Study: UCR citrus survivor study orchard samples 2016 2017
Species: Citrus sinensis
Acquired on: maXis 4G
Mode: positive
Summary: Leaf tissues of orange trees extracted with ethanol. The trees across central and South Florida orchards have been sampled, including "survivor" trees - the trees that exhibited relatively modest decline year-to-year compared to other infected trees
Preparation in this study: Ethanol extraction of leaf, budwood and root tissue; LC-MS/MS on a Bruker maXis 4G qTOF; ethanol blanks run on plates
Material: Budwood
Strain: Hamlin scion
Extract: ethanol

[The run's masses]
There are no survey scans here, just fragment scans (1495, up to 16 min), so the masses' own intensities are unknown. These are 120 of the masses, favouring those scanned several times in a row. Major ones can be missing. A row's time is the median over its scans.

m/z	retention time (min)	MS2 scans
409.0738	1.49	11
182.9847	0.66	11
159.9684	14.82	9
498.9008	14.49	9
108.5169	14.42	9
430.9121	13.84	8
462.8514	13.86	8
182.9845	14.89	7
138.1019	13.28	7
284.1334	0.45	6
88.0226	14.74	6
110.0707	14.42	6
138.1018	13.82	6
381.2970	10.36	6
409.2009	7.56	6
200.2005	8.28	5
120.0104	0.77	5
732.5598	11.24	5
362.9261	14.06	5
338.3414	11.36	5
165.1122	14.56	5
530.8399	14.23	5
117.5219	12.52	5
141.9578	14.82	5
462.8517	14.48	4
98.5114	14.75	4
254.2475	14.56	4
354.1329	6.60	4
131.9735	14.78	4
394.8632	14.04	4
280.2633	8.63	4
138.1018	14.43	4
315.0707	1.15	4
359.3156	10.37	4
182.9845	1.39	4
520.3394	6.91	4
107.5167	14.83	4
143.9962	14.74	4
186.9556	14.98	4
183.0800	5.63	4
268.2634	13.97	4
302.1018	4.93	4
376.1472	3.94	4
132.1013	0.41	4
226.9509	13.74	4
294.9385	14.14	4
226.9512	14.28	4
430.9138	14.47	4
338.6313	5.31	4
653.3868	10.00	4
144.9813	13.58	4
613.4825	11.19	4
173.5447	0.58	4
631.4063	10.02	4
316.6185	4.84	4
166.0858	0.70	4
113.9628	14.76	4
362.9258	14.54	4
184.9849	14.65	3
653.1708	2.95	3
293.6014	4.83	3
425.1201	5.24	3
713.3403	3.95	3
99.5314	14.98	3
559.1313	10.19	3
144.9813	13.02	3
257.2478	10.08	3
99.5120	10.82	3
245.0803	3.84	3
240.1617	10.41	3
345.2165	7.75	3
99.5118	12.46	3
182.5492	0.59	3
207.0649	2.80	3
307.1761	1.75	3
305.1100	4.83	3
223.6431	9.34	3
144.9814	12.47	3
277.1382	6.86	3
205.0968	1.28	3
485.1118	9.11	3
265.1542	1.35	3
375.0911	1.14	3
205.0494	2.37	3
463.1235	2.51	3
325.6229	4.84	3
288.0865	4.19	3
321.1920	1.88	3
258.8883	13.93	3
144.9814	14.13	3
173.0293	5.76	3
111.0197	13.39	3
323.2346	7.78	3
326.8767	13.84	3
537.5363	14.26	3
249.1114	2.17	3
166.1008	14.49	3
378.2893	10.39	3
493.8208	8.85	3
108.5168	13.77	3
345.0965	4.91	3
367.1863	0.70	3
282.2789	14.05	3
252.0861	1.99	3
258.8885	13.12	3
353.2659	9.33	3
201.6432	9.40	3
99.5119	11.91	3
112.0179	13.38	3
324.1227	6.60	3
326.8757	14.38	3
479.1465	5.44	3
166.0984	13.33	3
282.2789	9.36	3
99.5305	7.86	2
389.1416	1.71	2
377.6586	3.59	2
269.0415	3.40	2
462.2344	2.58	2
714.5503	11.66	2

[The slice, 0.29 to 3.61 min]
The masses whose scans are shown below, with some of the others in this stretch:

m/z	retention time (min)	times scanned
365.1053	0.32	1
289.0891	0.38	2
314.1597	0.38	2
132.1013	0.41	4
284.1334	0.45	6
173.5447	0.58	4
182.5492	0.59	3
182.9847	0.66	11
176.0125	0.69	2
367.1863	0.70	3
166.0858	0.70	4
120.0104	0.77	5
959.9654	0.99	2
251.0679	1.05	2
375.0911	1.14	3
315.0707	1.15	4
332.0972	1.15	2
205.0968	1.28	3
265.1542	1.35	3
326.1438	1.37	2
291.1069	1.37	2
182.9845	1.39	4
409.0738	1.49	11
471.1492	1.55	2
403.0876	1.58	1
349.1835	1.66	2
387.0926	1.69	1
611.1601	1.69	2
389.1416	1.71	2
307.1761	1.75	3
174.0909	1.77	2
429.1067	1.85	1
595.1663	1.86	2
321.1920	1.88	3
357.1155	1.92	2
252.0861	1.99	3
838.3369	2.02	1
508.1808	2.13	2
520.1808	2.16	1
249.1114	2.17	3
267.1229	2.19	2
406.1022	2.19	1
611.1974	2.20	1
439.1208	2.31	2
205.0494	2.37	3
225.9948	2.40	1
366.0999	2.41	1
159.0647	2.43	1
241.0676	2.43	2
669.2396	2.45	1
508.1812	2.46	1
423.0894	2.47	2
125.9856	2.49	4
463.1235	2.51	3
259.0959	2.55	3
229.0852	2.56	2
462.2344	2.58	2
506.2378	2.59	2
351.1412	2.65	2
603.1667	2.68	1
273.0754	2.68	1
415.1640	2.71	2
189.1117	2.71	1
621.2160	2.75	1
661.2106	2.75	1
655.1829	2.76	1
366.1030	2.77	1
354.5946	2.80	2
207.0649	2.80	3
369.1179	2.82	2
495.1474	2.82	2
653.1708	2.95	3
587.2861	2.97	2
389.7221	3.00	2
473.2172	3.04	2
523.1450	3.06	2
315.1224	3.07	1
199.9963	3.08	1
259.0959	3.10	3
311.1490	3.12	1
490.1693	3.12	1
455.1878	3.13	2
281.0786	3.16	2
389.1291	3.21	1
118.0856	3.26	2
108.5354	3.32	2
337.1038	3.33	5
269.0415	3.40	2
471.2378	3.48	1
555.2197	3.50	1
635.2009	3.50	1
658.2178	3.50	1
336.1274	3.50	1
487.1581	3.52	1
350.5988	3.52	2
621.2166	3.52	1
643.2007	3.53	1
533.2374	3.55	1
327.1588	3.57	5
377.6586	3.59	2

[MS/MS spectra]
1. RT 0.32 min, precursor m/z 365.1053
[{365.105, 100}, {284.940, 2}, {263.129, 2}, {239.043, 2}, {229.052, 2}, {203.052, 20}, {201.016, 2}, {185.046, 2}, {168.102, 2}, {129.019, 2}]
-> The ion is C12H22NaO11+. (p = 0.92). Likely class: Organooxygen compounds.
Peak assignments: 129.019 = C5H5O4+; 203.052 = C6H12NaO6+; 365.105 = C12H22NaO11+ precursor

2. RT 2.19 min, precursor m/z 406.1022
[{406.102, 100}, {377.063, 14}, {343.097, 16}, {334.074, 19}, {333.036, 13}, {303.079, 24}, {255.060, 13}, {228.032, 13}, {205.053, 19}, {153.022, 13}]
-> C16H19F3N3O4S+ fits the precursor's mass; [M+H]+ of C16H18F3N3O4S. Structure not assigned.
Peak assignments: 153.022 = C4H9O4S+; 205.053 = C8H13O4S+; 228.032 = C9H10NO4S+; 334.074 = C14H15F3NO3S+; 406.102 = C16H19F3N3O4S+ precursor

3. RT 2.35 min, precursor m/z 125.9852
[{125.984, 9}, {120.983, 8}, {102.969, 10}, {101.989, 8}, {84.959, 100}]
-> Likely calcium adduct ion: CaC3H4NO2+. (p = 0.89)

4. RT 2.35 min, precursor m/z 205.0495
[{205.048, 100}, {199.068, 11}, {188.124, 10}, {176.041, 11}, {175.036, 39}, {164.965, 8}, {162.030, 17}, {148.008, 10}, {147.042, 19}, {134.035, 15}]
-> The ion is C11H9O4+. This scan alone may not settle the call.

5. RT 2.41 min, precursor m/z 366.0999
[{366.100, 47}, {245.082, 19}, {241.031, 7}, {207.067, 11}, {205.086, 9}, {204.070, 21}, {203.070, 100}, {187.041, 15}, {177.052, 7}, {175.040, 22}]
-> The ion is C17H20NO6S+. (p = 0.96). Likely class: Coumarins and derivatives. This scan alone may not settle the call.
Peak assignments: 175.040 = C10H7O3+; 187.041 = C8H11O3S+; 203.070 = C12H11O3+; 205.086 = C12H13O3+; 207.067 = C8H15O4S+; 241.031 = C14H9O2S+; 245.082 = C14H13O4+; 366.100 = C17H20NO6S+ precursor

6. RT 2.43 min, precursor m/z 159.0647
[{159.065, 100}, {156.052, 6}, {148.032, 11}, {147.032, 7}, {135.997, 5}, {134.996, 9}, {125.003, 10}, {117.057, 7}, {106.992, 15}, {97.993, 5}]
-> Tentative composition C7H11O4+. This scan alone may not settle the call.

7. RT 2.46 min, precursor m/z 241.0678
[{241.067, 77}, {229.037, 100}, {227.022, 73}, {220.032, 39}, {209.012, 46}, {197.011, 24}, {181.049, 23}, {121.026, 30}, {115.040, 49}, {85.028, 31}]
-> The ion is C9H14NaO6+. This scan alone may not settle the call. Much of the strong signal is not assigned to this ion.

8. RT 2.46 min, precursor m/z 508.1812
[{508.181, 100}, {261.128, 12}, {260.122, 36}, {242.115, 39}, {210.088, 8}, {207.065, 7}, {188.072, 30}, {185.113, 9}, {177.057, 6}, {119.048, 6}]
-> Likely formula C24H29NO11 ([M+H]+, ion C24H30NO11+). This scan alone may not settle the call. (p = 0.86).
Peak assignments: 119.048 = C8H7O+; 188.072 = C11H10NO2+; 207.065 = C11H11O4+; 508.181 = C24H30NO11+ precursor

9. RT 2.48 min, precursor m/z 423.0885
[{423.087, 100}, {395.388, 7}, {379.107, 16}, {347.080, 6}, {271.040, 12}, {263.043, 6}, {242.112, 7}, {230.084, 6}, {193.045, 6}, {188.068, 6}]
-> Tentative composition C17H20NaO11+. This scan alone may not settle the call.

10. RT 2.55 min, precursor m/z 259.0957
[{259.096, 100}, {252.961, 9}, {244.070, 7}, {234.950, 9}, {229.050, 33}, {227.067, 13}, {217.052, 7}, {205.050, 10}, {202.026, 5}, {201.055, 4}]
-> Likely formula C15H14O4 ([M+H]+, ion C15H15O4+).

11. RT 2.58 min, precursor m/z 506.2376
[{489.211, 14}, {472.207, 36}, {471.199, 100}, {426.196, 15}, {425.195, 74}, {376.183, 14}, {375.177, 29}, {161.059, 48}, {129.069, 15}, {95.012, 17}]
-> Tentative composition C26H36NO9+. (p = 0.82).
Peak assignments: 95.012 = C5H3O2+; 129.069 = C10H9+; 161.059 = C10H9O2+; 375.177 = C21H27O6+; 425.195 = C25H29O6+; 471.199 = C26H31O8+; 489.211 = C26H33O9+

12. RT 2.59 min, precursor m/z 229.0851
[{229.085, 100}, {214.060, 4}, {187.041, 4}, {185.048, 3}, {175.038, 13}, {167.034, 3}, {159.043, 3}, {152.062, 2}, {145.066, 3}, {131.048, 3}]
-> The ion is C14H13O3+.

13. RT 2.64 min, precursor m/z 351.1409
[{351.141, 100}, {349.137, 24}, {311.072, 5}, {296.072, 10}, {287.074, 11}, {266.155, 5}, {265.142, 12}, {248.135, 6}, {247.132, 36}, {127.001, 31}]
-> Tentative composition C16H24NaO7+. This scan alone may not settle the call. (p = 0.79).
Peak assignments: 265.142 = C13H22NaO4+

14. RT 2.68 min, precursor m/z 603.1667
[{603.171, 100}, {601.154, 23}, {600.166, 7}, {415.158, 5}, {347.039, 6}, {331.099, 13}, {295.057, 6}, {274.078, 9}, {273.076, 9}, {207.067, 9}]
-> Tentative composition C27H32NaO14+.

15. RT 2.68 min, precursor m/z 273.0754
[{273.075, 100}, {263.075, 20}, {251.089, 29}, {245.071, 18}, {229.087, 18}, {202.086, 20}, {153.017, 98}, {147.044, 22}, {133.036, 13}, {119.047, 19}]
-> Tentatively naringenin, O=C1CC(c2ccc(O)cc2)Oc2cc(O)cc(O)c21 or a related isomer (C15H12O5, [M+H]+).

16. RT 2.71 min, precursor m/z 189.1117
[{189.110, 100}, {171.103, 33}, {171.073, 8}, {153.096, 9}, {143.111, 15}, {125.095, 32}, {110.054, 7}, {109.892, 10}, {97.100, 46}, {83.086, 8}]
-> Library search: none. No confident formula. Neutral losses: CH2O2 + H2O to 125.095. By mass alone: 97.100 C7H13+, 83.086 C6H11+.

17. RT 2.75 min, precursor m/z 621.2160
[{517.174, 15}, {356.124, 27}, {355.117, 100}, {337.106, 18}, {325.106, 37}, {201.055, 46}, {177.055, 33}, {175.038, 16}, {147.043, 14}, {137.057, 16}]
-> Tentatively COc1cc(C2Oc3c(OC)cc(C=CC(=O)OCC4OC(OC(C)(C)C(=O)O)C(O)C(O)C4O)cc3C2CO)ccc1O or a related isomer (C30H36O14, [M+H]+). (p = 0.53). Likely class: 2-arylbenzofuran flavonoids. This scan alone may not settle the call.
Peak assignments: 147.043 = C9H7O2+; 175.038 = C10H7O3+; 177.055 = C10H9O3+; 201.055 = C12H9O3+; 325.106 = C19H17O5+; 337.106 = C20H17O5+; 355.117 = C20H19O6+; 517.174 = C26H29O11+

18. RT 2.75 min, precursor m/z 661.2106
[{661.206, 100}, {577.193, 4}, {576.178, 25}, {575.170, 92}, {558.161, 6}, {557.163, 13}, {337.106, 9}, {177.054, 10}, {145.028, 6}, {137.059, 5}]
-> Tentative composition C30H38NaO15+. (p = 0.76).
Peak assignments: 137.059 = C8H9O2+; 145.028 = C9H5O2+; 177.054 = C10H9O3+; 661.206 = C30H38NaO15+ precursor

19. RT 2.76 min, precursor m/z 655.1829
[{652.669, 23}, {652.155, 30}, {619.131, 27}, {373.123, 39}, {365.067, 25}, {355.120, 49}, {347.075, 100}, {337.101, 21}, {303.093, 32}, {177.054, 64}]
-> The ion is C29H35O17+. This scan alone may not settle the call. (p = 0.90).
Peak assignments: 177.054 = C10H9O3+; 303.093 = C9H19O11+; 347.075 = C17H15O8+; 355.120 = C20H19O6+

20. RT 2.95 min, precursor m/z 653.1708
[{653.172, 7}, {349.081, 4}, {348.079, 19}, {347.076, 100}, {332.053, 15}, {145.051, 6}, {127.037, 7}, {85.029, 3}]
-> Level 3: related to the [M+H]+ ion of Spinacetin 3-gentiobioside, COc1cc(-c2oc3cc(O)c(OC)c(O)c3c(=O)c2OC2OC(COC3OC(CO)C(O)C(O)C3O)C(O)C(O)C2O)ccc1O, with -H2O (-18.0106 Da). Ion formula C29H33O17+. Suggests water lost: an anhydro form, or an in-source dehydration ion of the same compound. Treat the relationship as a lead only.
Peak assignments: 85.029 = C4H5O2+; 127.037 = C6H7O3+; 347.076 = C17H15O8+; 653.172 = C29H33O17+ precursor

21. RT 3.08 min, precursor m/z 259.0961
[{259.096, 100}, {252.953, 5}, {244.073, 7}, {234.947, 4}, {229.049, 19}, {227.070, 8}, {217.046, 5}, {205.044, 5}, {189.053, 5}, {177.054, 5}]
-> The ion is C15H15O4+. (p = 0.98).
Structure candidates for C15H14O4 [M+H]+, most likely first: 5-Methoxyseselin, COc1cc2c(c3oc(=O)ccc13)C=CC(C)(C)O2, p=0.07; Alloxanthoxyletin, COc1cc2oc(=O)ccc2c2c1C=CC(C)(C)O2, p=0.04; something else, p=0.89
Peak assignments: 177.054 = C10H9O3+; 189.053 = C11H9O3+; 227.070 = C14H11O3+; 229.049 = C13H9O4+; 259.096 = C15H15O4+ precursor

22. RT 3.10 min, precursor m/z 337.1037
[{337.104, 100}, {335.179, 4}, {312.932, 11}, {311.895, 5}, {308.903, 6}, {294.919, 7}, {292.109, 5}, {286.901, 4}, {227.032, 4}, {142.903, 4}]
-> Tentative composition C20H17O5+. This scan alone may not settle the call.

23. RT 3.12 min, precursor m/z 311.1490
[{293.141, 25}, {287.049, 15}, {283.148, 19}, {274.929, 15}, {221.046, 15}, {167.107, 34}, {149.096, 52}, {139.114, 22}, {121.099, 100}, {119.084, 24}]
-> Likely formula C16H22O6 ([M+H]+, ion C16H23O6+). Much of the strong signal is not assigned to this ion.

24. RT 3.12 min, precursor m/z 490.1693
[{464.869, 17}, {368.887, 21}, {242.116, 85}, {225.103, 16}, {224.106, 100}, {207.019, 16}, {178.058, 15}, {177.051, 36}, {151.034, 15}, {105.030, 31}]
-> Tentative composition C24H28NO10+. This scan alone may not settle the call. Much of the strong signal is not assigned to this ion.

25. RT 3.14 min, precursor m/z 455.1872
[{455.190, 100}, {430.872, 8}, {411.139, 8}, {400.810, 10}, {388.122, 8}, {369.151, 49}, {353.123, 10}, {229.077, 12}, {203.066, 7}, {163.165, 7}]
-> Tentative composition C20H32NaO10+. This scan alone may not settle the call.

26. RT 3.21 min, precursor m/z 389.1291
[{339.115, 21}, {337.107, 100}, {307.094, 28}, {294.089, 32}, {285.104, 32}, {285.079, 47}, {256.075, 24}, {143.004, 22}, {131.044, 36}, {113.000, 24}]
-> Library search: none. No confident formula.

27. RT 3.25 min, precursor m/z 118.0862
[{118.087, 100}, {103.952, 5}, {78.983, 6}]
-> Tentative composition C5H12NO2+. This scan alone may not settle the call.

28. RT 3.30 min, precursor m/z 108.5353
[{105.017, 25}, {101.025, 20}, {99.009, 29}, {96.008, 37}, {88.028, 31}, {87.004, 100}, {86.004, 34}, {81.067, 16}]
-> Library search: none. No confident formula.

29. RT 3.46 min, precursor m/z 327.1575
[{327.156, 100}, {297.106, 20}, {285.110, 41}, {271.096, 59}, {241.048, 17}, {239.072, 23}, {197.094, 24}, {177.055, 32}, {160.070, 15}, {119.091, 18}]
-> Tentative composition C20H23O4+. This scan alone may not settle the call. Much of the strong signal is not assigned to this ion.

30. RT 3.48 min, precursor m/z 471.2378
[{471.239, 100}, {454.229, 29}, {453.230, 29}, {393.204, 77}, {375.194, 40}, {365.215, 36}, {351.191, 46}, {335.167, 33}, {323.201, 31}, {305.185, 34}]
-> Tentative composition C27H35O7+. (p = 0.89).
Peak assignments: 323.201 = C22H27O2+; 375.194 = C25H27O3+; 393.204 = C25H29O4+; 453.230 = C27H33O6+

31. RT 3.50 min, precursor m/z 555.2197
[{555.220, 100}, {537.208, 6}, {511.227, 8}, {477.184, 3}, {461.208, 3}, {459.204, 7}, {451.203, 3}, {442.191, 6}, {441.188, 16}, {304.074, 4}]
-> Tentative composition C28H36NaO10+. (p = 0.61).
Peak assignments: 459.204 = C25H31O8+; 477.184 = C26H30NaO7+; 511.227 = C27H36NaO8+; 537.208 = C28H34NaO9+; 555.220 = C28H36NaO10+ precursor

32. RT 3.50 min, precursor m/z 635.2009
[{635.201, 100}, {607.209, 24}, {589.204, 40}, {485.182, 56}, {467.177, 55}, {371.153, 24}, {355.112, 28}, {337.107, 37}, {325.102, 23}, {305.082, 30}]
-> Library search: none. No confident formula. Neutral losses: CO to 607.209.

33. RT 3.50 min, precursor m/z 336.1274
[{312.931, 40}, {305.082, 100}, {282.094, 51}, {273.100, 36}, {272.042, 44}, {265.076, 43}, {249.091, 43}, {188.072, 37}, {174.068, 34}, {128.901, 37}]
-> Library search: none. No confident formula. Neutral losses: 3 H2O to 282.094.

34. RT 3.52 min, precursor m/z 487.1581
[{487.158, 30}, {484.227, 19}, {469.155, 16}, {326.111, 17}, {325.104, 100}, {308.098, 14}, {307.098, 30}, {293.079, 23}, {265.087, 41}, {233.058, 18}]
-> The ion is C25H27O10+. This scan alone may not settle the call. (p = 0.93).
Peak assignments: 233.058 = C16H9O2+; 265.087 = C17H13O3+; 293.079 = C18H13O4+; 307.098 = C19H15O4+; 325.104 = C19H17O5+; 487.158 = C25H27O10+ precursor

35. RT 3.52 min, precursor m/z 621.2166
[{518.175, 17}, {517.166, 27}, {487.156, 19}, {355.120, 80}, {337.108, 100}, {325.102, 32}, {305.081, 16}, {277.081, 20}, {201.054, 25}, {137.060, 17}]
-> Tentatively COc1cc(C2Oc3c(OC)cc(C=CC(=O)OCC4OC(OC(C)(C)C(=O)O)C(O)C(O)C4O)cc3C2CO)ccc1O or a related isomer (C30H36O14, [M+H]+). (p = 0.55).
Peak assignments: 137.060 = C8H9O2+; 201.054 = C12H9O3+; 305.081 = C19H13O4+; 337.108 = C20H17O5+; 355.120 = C20H19O6+; 487.156 = C25H27O10+; 517.166 = C26H29O11+

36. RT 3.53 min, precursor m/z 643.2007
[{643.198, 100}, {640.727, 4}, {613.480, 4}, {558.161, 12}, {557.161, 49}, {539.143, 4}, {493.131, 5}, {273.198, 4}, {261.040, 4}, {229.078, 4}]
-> Comes out with scan 35, and the two masses fit one molecule, C30H36O14, as [M+H]+ there and [M+Na]+ here. Likely COc1cc(C2Oc3c(OC)cc(C=CC(=O)OCC4OC(OC(C)(C)C(=O)O)C(O)C(O)C4O)cc3C2CO)ccc1O or a close isomer (C30H36O14, [M+Na]+). (p = 0.79).
Peak assignments: 261.040 = C13H9O6+; 539.143 = C24H27O14+; 643.198 = C30H36NaO14+ precursor

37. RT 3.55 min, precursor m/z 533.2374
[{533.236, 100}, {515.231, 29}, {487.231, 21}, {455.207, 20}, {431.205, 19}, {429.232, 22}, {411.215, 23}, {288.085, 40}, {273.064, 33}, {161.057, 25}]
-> Tentative composition C28H37O10+. This scan alone may not settle the call. (p = 0.79).
Peak assignments: 411.215 = C25H31O5+; 431.205 = C24H31O7+; 455.207 = C26H31O7+; 487.231 = C27H35O8+; 515.231 = C28H35O9+; 533.236 = C28H37O10+ precursor

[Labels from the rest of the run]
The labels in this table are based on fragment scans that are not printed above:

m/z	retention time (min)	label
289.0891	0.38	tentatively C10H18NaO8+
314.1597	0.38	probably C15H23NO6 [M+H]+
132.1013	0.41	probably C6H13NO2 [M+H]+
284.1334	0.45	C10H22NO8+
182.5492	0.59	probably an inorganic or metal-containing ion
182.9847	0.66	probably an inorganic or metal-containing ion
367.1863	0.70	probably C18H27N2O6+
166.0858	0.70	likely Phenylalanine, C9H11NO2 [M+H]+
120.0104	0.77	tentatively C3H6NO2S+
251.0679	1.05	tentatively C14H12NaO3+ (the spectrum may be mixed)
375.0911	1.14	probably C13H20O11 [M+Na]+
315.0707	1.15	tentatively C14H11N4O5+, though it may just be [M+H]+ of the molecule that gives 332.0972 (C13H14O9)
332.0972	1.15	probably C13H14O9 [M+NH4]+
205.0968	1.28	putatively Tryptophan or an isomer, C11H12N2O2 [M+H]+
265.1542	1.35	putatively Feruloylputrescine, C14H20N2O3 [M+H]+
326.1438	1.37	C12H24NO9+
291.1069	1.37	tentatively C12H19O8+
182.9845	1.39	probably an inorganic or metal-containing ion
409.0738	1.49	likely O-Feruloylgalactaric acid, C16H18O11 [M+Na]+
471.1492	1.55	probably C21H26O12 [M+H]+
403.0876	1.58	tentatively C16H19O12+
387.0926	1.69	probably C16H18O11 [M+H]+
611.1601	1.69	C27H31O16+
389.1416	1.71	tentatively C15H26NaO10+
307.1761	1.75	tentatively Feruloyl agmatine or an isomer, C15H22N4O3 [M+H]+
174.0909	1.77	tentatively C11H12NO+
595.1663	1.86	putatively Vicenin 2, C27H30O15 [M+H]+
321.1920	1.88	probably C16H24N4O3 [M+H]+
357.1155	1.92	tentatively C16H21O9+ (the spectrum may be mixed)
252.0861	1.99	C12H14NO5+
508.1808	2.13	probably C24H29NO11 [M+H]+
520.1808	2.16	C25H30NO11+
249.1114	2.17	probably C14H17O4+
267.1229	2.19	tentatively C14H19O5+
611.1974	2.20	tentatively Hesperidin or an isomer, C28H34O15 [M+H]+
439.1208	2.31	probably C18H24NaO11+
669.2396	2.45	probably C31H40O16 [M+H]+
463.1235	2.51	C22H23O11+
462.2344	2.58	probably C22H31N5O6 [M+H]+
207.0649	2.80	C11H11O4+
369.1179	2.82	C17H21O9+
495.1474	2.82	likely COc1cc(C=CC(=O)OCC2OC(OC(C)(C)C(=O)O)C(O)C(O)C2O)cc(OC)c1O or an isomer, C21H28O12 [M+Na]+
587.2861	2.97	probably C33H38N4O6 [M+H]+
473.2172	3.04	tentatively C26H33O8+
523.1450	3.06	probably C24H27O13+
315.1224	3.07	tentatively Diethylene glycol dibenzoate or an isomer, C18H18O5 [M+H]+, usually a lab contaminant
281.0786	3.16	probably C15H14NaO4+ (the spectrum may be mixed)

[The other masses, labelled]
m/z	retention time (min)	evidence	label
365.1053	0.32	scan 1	C12H22NaO11+
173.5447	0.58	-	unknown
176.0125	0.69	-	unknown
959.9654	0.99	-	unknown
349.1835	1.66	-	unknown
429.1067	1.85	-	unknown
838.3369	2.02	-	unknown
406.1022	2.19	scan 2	probably C16H18F3N3O4S [M+H]+
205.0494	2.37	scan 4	probably C11H9O4+
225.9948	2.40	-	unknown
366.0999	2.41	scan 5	probably C17H20NO6S+
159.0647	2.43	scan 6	tentatively C7H11O4+
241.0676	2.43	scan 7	probably C9H14NaO6+ (the spectrum may be mixed)
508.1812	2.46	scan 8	probably C24H29NO11 [M+H]+
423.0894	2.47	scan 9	tentatively C17H20NaO11+
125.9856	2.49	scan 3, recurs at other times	probably a calcium adduct ion (perhaps background, or a peak's tail)
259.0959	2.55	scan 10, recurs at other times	probably C15H14O4 [M+H]+ (perhaps background, or a peak's tail)
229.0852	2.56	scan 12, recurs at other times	probably C14H13O3+ (perhaps background, or a peak's tail)
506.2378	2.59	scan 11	tentatively C26H36NO9+
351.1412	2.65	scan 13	tentatively C16H24NaO7+
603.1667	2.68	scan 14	tentatively C27H32NaO14+
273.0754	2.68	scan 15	tentatively naringenin or an isomer, C15H12O5 [M+H]+
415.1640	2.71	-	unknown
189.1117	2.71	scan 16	unknown
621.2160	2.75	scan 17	tentatively COc1cc(C2Oc3c(OC)cc(C=CC(=O)OCC4OC(OC(C)(C)C(=O)O)C(O)C(O)C4O)cc3C2CO)ccc1O or an isomer, C30H36O14 [M+H]+
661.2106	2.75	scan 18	tentatively C30H38NaO15+
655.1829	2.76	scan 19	probably C29H35O17+
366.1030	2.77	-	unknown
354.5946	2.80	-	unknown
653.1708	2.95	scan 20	C29H33O17+
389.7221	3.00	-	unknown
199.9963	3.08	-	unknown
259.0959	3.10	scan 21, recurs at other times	C15H15O4+ (perhaps background, or a peak's tail)
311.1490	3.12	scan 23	probably C16H22O6 [M+H]+ (the spectrum may be mixed)
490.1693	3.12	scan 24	tentatively C24H28NO10+ (the spectrum may be mixed)
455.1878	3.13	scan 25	tentatively C20H32NaO10+
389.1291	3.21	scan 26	unknown
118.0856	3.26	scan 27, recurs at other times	tentatively C5H12NO2+ (perhaps background, or a peak's tail)
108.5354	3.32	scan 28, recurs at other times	unknown (perhaps background, or a peak's tail)
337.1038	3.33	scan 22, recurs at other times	tentatively C20H17O5+ (perhaps background, or a peak's tail)
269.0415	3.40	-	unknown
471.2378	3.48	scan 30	tentatively C27H35O7+
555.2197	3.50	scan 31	tentatively C28H36NaO10+
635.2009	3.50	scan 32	unknown
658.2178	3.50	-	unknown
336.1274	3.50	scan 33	unknown
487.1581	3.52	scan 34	probably C25H27O10+
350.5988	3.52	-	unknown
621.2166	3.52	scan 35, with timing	probably [M+H]+ of the molecule that gives 643.2007 (C30H36O14)
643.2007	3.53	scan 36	likely COc1cc(C2Oc3c(OC)cc(C=CC(=O)OCC4OC(OC(C)(C)C(=O)O)C(O)C(O)C4O)cc3C2CO)ccc1O or an isomer, C30H36O14 [M+Na]+
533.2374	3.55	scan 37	tentatively C28H37O10+
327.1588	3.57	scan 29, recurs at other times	tentatively C20H23O4+ (the spectrum may be mixed) (perhaps background, or a peak's tail)
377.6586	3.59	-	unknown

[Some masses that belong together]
- At 3.53 min, 2 masses probably come from one molecule, likely COc1cc(C2Oc3c(OC)cc(C=CC(=O)OCC4OC(OC(C)(C)C(=O)O)C(O)C(O)C4O)cc3C2CO)ccc1O or an isomer (C30H36O14): 643.2007 [M+Na]+ and 621.2166 [M+H]+.